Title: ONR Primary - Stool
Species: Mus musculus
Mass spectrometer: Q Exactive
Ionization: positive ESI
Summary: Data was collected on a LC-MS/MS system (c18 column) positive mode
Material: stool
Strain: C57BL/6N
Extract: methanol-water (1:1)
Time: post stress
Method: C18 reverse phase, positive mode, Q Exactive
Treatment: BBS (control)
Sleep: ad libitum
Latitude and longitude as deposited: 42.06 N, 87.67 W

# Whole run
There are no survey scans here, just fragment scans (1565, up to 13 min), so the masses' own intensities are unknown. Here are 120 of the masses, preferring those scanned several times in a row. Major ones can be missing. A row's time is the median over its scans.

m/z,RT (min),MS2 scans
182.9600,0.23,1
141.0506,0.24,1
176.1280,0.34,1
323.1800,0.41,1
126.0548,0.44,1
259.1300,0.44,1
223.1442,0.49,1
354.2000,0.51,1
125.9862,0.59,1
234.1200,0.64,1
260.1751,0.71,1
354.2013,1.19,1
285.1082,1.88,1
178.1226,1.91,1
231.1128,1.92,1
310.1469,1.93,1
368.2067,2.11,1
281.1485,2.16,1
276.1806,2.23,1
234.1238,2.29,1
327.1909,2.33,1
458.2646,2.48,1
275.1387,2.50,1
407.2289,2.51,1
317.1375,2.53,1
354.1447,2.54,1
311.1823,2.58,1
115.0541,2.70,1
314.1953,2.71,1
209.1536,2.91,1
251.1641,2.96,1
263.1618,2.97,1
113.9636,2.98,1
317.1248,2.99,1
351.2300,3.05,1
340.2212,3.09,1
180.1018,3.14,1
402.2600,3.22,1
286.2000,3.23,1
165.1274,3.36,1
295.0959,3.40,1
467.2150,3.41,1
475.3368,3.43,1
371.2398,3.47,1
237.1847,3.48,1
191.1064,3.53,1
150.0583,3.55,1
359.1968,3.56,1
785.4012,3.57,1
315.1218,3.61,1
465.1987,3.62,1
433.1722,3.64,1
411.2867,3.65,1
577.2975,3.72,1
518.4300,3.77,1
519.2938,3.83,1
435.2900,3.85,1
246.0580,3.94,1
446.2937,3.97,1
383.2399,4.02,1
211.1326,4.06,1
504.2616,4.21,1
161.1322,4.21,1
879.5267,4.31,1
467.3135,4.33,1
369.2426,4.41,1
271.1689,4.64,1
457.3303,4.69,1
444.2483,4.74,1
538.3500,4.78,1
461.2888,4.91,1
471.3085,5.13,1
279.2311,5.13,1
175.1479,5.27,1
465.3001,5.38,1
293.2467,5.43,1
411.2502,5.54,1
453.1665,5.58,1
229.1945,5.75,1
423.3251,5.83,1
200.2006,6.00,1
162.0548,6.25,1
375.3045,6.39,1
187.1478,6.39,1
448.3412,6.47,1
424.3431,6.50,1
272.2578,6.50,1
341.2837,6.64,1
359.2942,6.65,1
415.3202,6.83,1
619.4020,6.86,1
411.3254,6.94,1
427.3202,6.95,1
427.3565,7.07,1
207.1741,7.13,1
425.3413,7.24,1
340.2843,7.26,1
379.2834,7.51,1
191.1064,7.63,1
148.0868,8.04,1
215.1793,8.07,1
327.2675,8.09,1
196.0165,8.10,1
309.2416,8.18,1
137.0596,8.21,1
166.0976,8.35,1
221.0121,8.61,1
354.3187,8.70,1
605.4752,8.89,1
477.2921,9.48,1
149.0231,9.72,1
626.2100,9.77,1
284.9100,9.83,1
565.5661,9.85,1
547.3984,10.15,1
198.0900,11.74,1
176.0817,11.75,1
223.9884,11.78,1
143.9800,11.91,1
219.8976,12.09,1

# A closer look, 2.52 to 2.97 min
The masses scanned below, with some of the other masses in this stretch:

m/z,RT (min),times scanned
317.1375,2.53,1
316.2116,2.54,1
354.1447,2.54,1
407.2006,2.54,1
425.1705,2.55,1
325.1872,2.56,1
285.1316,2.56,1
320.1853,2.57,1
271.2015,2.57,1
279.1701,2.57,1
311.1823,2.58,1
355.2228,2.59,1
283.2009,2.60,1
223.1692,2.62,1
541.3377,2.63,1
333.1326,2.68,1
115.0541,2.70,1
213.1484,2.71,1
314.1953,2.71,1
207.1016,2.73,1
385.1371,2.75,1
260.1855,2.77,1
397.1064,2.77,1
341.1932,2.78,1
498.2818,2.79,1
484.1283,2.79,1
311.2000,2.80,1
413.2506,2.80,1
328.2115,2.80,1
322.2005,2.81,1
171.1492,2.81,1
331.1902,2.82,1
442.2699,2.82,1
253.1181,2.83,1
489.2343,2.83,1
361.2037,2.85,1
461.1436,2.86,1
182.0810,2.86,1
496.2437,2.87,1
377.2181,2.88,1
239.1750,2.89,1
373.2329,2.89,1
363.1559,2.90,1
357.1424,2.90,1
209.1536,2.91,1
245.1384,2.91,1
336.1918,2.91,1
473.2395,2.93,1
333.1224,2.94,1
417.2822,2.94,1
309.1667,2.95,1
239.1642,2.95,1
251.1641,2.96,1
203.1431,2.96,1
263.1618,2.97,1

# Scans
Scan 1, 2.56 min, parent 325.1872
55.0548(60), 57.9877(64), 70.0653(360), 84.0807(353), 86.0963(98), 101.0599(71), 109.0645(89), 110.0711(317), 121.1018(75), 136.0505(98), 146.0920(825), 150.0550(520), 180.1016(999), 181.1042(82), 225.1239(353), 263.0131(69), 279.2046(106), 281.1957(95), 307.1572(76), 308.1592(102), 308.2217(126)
Formula candidates: C15H25N4O4+, score 0.88. The first would be C15H24N4O4 as [M+H]+. Assuming C15H25N4O4+: fragment formulas: 308.1592 C15H22N3O4+, 281.1957 C14H25N4O2+, 225.1239 C11H17N2O3+, 180.1016 C10H14NO2+, 150.0550 C8H8NO2+, 146.0920 C5H12N3O2+, 136.0505 C6H6N3O+, 121.1018 C9H13+, 110.0711 C5H8N3+, 109.0645 C7H9O+, 101.0599 C5H9O2+, 86.0963 C5H12N+, 84.0807 C5H10N+, 70.0653 C4H8N+, 55.0548 C4H7+. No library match.

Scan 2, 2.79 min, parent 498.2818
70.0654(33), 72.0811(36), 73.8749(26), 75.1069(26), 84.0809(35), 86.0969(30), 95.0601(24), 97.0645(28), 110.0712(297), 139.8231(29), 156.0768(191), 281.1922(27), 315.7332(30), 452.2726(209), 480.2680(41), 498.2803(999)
Tentative composition C24H40N3O8+. (p = 0.73). Class: Carboxylic acids and derivatives. This scan alone may not settle the call.
Fragment ions: 70.0654 C4H8N+ | 72.0811 C4H10N+ | 84.0809 C5H10N+ | 86.0969 C5H12N+ | 95.0601 C5H7N2+ | 97.0645 C6H9O+ | 110.0712 C5H8N3+ | 156.0768 C6H10N3O2+ | 480.2680 C24H38N3O7+ (H2O lost) | 498.2803 precursor

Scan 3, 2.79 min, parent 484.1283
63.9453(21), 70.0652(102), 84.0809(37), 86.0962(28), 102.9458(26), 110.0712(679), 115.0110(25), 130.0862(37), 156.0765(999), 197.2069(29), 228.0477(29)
Low-mass fragments fit 156.0765 C6H10N3O2+, 110.0712 C5H8N3+, 70.0652 C4H8N+. Often a marker: 110.0712 (histidine immonium); isomers are possible. No formula scored well. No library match.

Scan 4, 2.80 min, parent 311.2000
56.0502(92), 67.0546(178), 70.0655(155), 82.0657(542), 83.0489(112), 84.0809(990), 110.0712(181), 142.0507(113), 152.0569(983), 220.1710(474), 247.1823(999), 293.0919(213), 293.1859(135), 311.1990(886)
Low-mass fragments fit 110.0712 C5H8N3+, 84.0809 C5H10N+, 83.0489 C5H7O+, 82.0657 C5H8N+, 70.0655 C4H8N+, 67.0546 C5H7+. Often a marker: 110.0712 (histidine immonium), 84.0809 (lysine or pipecolate immonium), 70.0655 (proline immonium); isomers are possible. No formula scored well. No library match.

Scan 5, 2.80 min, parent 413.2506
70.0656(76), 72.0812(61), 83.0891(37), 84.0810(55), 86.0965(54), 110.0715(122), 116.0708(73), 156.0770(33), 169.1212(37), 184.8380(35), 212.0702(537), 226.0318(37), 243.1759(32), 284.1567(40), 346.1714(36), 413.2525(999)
Low-mass fragments fit 116.0708 C5H10NO2+, 86.0965 C5H12N+, 84.0810 C5H10N+, 72.0812 C4H10N+, 70.0656 C4H8N+. No formula scored well. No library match.

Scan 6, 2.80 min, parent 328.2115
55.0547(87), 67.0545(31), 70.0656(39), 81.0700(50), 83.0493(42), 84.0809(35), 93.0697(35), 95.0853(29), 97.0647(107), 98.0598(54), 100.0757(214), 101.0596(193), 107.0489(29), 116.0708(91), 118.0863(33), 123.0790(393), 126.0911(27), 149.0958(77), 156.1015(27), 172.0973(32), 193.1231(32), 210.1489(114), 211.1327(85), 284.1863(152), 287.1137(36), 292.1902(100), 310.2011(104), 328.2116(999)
The ion is C17H30NO5+. (p = 0.92).
Fragment ions: 55.0547 C4H7+ | 67.0545 C5H7+ | 70.0656 C4H8N+ | 81.0700 C6H9+ | 83.0493 C5H7O+ | 84.0809 C5H10N+ | 93.0697 C7H9+ | 95.0853 C7H11+ | 97.0647 C6H9O+ | 98.0598 C5H8NO+ | 100.0757 C5H10NO+ | 101.0596 C5H9O2+ | 107.0489 C7H7O+ | 116.0708 C5H10NO2+ | 118.0863 C5H12NO2+ | 126.0911 C7H12NO+ | 149.0958 C10H13O+ | 156.1015 C8H14NO2+ | 172.0973 C8H14NO3+ | 193.1231 C12H17O2+ | 210.1489 C12H20NO2+ | 211.1327 C12H19O3+ | 284.1863 C15H26NO4+ (C2H4O lost) | 292.1902 C17H26NO3+ (2 H2O lost) | 310.2011 C17H28NO4+ (H2O lost) | 328.2116 precursor

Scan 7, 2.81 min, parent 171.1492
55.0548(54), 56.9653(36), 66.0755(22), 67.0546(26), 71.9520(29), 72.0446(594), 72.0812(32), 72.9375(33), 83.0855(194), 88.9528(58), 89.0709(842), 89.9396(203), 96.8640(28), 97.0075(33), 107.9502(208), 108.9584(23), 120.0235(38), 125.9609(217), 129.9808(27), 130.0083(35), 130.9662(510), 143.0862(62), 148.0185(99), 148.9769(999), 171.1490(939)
Tentative composition C9H19N2O+.

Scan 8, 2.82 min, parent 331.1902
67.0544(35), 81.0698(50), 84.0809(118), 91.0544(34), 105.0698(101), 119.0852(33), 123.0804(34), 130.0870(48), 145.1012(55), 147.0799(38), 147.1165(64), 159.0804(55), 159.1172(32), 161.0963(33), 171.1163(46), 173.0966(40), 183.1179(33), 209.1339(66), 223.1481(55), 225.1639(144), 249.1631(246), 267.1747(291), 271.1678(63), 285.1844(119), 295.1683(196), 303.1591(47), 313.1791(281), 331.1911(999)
Mass differences fit H2O to 313.1791, 2 H2O to 295.1683, CH2O2 to 285.1844, CH2O2 + H2O to 267.1747. Low-mass fragments fit 171.1163 C13H15+, 159.1172 C12H15+, 147.1165 C11H15+, 145.1012 C11H13+, 123.0804 C8H11O+, 119.0852 C9H11+, 105.0698 C8H9+, 91.0544 C7H7+, 84.0809 C5H10N+, 81.0698 C6H9+, 67.0544 C5H7+. Often a marker: 84.0809 (lysine or pipecolate immonium); isomers are possible. No formula scored well. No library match.

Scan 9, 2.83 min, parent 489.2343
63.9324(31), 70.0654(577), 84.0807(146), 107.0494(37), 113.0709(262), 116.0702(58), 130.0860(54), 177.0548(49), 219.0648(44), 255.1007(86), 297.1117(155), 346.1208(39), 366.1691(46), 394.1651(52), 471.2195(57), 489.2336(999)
Low-mass fragments fit 130.0860 C6H12NO2+, 116.0702 C5H10NO2+, 113.0709 C5H9N2O+, 107.0494 C7H7O+, 84.0807 C5H10N+, 70.0654 C4H8N+. Often a marker: 84.0807 (lysine or pipecolate immonium), 70.0654 (proline immonium); isomers are possible. No formula scored well. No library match.

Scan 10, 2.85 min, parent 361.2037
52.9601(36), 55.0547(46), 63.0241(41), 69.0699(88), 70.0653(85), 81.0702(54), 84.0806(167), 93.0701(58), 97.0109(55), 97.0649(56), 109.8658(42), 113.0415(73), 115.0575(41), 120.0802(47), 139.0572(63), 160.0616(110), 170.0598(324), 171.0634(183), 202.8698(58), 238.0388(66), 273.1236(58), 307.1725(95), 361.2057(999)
Mass differences fit 3 H2O to 307.1725. Low-mass fragments fit 160.0616 C7H6N5+, 120.0802 C8H10N+, 97.0649 C6H9O+, 93.0701 C7H9+, 84.0806 C5H10N+, 81.0702 C6H9+, 70.0653 C4H8N+, 69.0699 C5H9+, 55.0547 C4H7+. Often a marker: 84.0806 (lysine or pipecolate immonium), 70.0653 (proline immonium); isomers are possible. No formula scored well. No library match.

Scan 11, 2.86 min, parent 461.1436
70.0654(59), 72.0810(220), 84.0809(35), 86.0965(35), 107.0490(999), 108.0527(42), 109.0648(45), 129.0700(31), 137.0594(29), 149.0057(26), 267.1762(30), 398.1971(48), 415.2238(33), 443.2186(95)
Low-mass fragments fit 107.0490 C7H7O+, 72.0810 C4H10N+, 70.0654 C4H8N+. No formula scored well. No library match.

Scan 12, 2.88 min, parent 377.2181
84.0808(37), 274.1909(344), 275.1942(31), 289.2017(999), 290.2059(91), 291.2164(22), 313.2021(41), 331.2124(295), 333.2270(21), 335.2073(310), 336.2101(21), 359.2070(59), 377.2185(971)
Mass differences fit C2H2O to 335.2073, CH2O2 to 331.2124. Formula candidates: C19H29N4O4+, score 0.72. The first would be C19H28N4O4 as [M+H]+. Assuming C19H29N4O4+: peaks explained: 359.2070 C19H27N4O3+, 335.2073 C17H27N4O3+, 331.2124 C18H27N4O2+, 313.2021 C18H25N4O+, 289.2017 C16H25N4O+, 274.1909 C16H24N3O+. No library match.

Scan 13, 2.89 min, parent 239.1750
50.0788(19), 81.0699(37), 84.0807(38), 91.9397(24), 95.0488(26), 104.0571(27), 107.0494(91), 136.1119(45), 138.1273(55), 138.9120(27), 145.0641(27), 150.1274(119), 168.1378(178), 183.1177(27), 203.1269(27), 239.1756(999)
Tentative composition C13H23N2O2+. (p = 0.70).
Fragment ions: 81.0699 C6H9+ | 84.0807 C5H10N+ | 95.0488 C6H7O+ | 107.0494 C7H7O+ | 136.1119 C9H14N+ | 138.1273 C9H16N+ | 150.1274 C10H16N+ (C3H7NO2 lost) | 168.1378 C10H18NO+ (C3H5NO lost) | 239.1756 precursor

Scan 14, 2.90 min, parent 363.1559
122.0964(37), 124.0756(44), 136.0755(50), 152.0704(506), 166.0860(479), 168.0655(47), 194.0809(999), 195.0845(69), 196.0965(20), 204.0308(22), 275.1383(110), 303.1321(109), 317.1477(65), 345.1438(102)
Tentative composition C18H23N2O6+. (p = 0.50).
Fragment ions: 124.0756 C7H10NO+ | 136.0755 C8H10NO+ | 152.0704 C8H10NO2+ | 166.0860 C9H12NO2+ | 168.0655 C8H10NO3+ | 194.0809 C10H12NO3+ | 275.1383 C15H19N2O3+ (C3H4O3 lost) | 345.1438 C18H21N2O5+ (H2O lost)

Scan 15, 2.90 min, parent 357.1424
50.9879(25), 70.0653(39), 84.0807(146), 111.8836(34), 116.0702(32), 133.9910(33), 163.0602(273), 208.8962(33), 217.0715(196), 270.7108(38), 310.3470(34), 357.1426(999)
Low-mass fragments fit 116.0702 C5H10NO2+, 84.0807 C5H10N+, 70.0653 C4H8N+. Often a marker: 84.0807 (lysine or pipecolate immonium); isomers are possible. No formula scored well. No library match.

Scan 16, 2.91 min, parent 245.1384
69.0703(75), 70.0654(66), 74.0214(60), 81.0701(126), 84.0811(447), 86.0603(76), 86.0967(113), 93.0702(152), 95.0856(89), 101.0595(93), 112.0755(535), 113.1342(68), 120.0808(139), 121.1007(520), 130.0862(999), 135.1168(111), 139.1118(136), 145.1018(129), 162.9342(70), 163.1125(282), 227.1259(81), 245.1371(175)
Low-mass fragments fit 139.1118 C9H15O+, 135.1168 C10H15+, 121.1007 C9H13+, 120.0808 C8H10N+, 112.0755 C6H10NO+, 101.0595 C5H9O2+, 95.0856 C7H11+, 93.0702 C7H9+, 86.0967 C5H12N+, 86.0603 C4H8NO+, 84.0811 C5H10N+, 81.0701 C6H9+, 70.0654 C4H8N+, 69.0703 C5H9+. Often a marker: 84.0811 (lysine or pipecolate immonium); isomers are possible. No formula scored well. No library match.

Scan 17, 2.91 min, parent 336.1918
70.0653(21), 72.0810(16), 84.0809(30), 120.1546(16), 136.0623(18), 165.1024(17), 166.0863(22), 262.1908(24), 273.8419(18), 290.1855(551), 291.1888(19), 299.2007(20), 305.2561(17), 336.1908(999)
Likely formula C17H25N3O4 ([M+H]+, ion C17H26N3O4+). This scan alone may not settle the call. (p = 0.81).
Structure candidates for C17H25N3O4 [M+H]+, most likely first: Ile-Gly-Phe, CCC(C)C(N)C(=O)NCC(=O)NC(Cc1ccccc1)C(=O)O, p=0.48 | Leu-Gly-Phe, CC(C)CC(N)C(=O)NCC(=O)NC(Cc1ccccc1)C(=O)O, p=0.12 | not listed, p=0.40
Fragment ions: 84.0809 C5H10N+ | 166.0863 C9H12NO2+ | 262.1908 C15H24N3O+ (C2H2O3 lost) | 290.1855 C16H24N3O2+ (CH2O2 lost) | 336.1908 precursor

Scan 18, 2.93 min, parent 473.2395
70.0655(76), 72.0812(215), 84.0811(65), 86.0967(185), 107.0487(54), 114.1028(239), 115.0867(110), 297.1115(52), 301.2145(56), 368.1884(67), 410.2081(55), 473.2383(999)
Likely formula C24H32N4O6 ([M+H]+, ion C24H33N4O6+). This scan alone may not settle the call. (p = 0.75).
Fragment ions: 70.0655 C4H8N+ | 72.0812 C4H10N+ | 84.0811 C5H10N+ | 86.0967 C5H12N+ | 107.0487 C7H7O+ | 114.1028 C5H12N3+ | 115.0867 C5H11N2O+ | 297.1115 C18H17O4+ | 301.2145 C18H27N3O+• | 410.2081 C23H28N3O4+ (CH5NO2 lost) | 473.2383 precursor

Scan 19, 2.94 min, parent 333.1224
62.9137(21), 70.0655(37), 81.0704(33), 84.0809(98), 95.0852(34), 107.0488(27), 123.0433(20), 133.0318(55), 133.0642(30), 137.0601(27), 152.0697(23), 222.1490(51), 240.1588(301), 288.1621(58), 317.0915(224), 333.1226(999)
Tentative composition C20H17N2O3+. This scan alone may not settle the call.

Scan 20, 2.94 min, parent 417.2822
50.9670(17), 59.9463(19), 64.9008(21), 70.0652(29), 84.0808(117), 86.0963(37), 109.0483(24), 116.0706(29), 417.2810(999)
Low-mass fragments fit 116.0706 C5H10NO2+, 86.0963 C5H12N+, 84.0808 C5H10N+, 70.0652 C4H8N+. Often a marker: 86.0963 (leucine or isoleucine immonium), 84.0808 (lysine or pipecolate immonium), 70.0652 (proline immonium); isomers are possible. No formula scored well. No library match.

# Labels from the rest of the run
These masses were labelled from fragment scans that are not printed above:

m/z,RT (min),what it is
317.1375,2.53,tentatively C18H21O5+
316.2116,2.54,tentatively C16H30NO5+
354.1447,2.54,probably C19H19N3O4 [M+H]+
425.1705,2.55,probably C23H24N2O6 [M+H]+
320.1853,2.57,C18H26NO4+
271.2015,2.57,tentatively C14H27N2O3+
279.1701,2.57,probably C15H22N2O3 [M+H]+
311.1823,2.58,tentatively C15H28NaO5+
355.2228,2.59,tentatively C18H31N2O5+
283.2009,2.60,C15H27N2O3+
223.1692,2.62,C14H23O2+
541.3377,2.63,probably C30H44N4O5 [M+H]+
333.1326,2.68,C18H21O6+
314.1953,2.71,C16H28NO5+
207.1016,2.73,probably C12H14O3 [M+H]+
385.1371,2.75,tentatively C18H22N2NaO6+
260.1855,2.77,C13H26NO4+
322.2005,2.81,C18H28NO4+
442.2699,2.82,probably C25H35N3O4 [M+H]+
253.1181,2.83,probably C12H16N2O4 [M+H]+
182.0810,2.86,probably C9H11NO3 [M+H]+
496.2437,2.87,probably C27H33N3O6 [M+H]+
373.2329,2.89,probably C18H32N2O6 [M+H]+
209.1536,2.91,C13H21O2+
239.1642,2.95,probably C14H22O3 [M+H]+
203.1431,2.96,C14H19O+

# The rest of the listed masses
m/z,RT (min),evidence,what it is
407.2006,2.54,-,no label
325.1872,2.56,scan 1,no label
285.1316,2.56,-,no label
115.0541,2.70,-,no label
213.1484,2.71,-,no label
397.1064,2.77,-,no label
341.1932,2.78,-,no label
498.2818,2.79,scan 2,tentatively C24H40N3O8+
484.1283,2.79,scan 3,no label
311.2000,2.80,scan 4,no label
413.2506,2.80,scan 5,no label
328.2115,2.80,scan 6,C17H30NO5+
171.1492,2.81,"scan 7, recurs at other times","tentatively C9H19N2O+ (perhaps background, or a peak's tail)"
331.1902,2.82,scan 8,no label
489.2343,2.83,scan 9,no label
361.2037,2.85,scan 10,no label
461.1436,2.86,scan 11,no label
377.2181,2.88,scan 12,no label
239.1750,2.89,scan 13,tentatively C13H23N2O2+
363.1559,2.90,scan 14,tentatively C18H23N2O6+
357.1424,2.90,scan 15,no label
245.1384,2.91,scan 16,no label
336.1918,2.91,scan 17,probably C17H25N3O4 [M+H]+
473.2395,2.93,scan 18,probably C24H32N4O6 [M+H]+
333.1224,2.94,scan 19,tentatively C20H17N2O3+
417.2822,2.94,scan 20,no label
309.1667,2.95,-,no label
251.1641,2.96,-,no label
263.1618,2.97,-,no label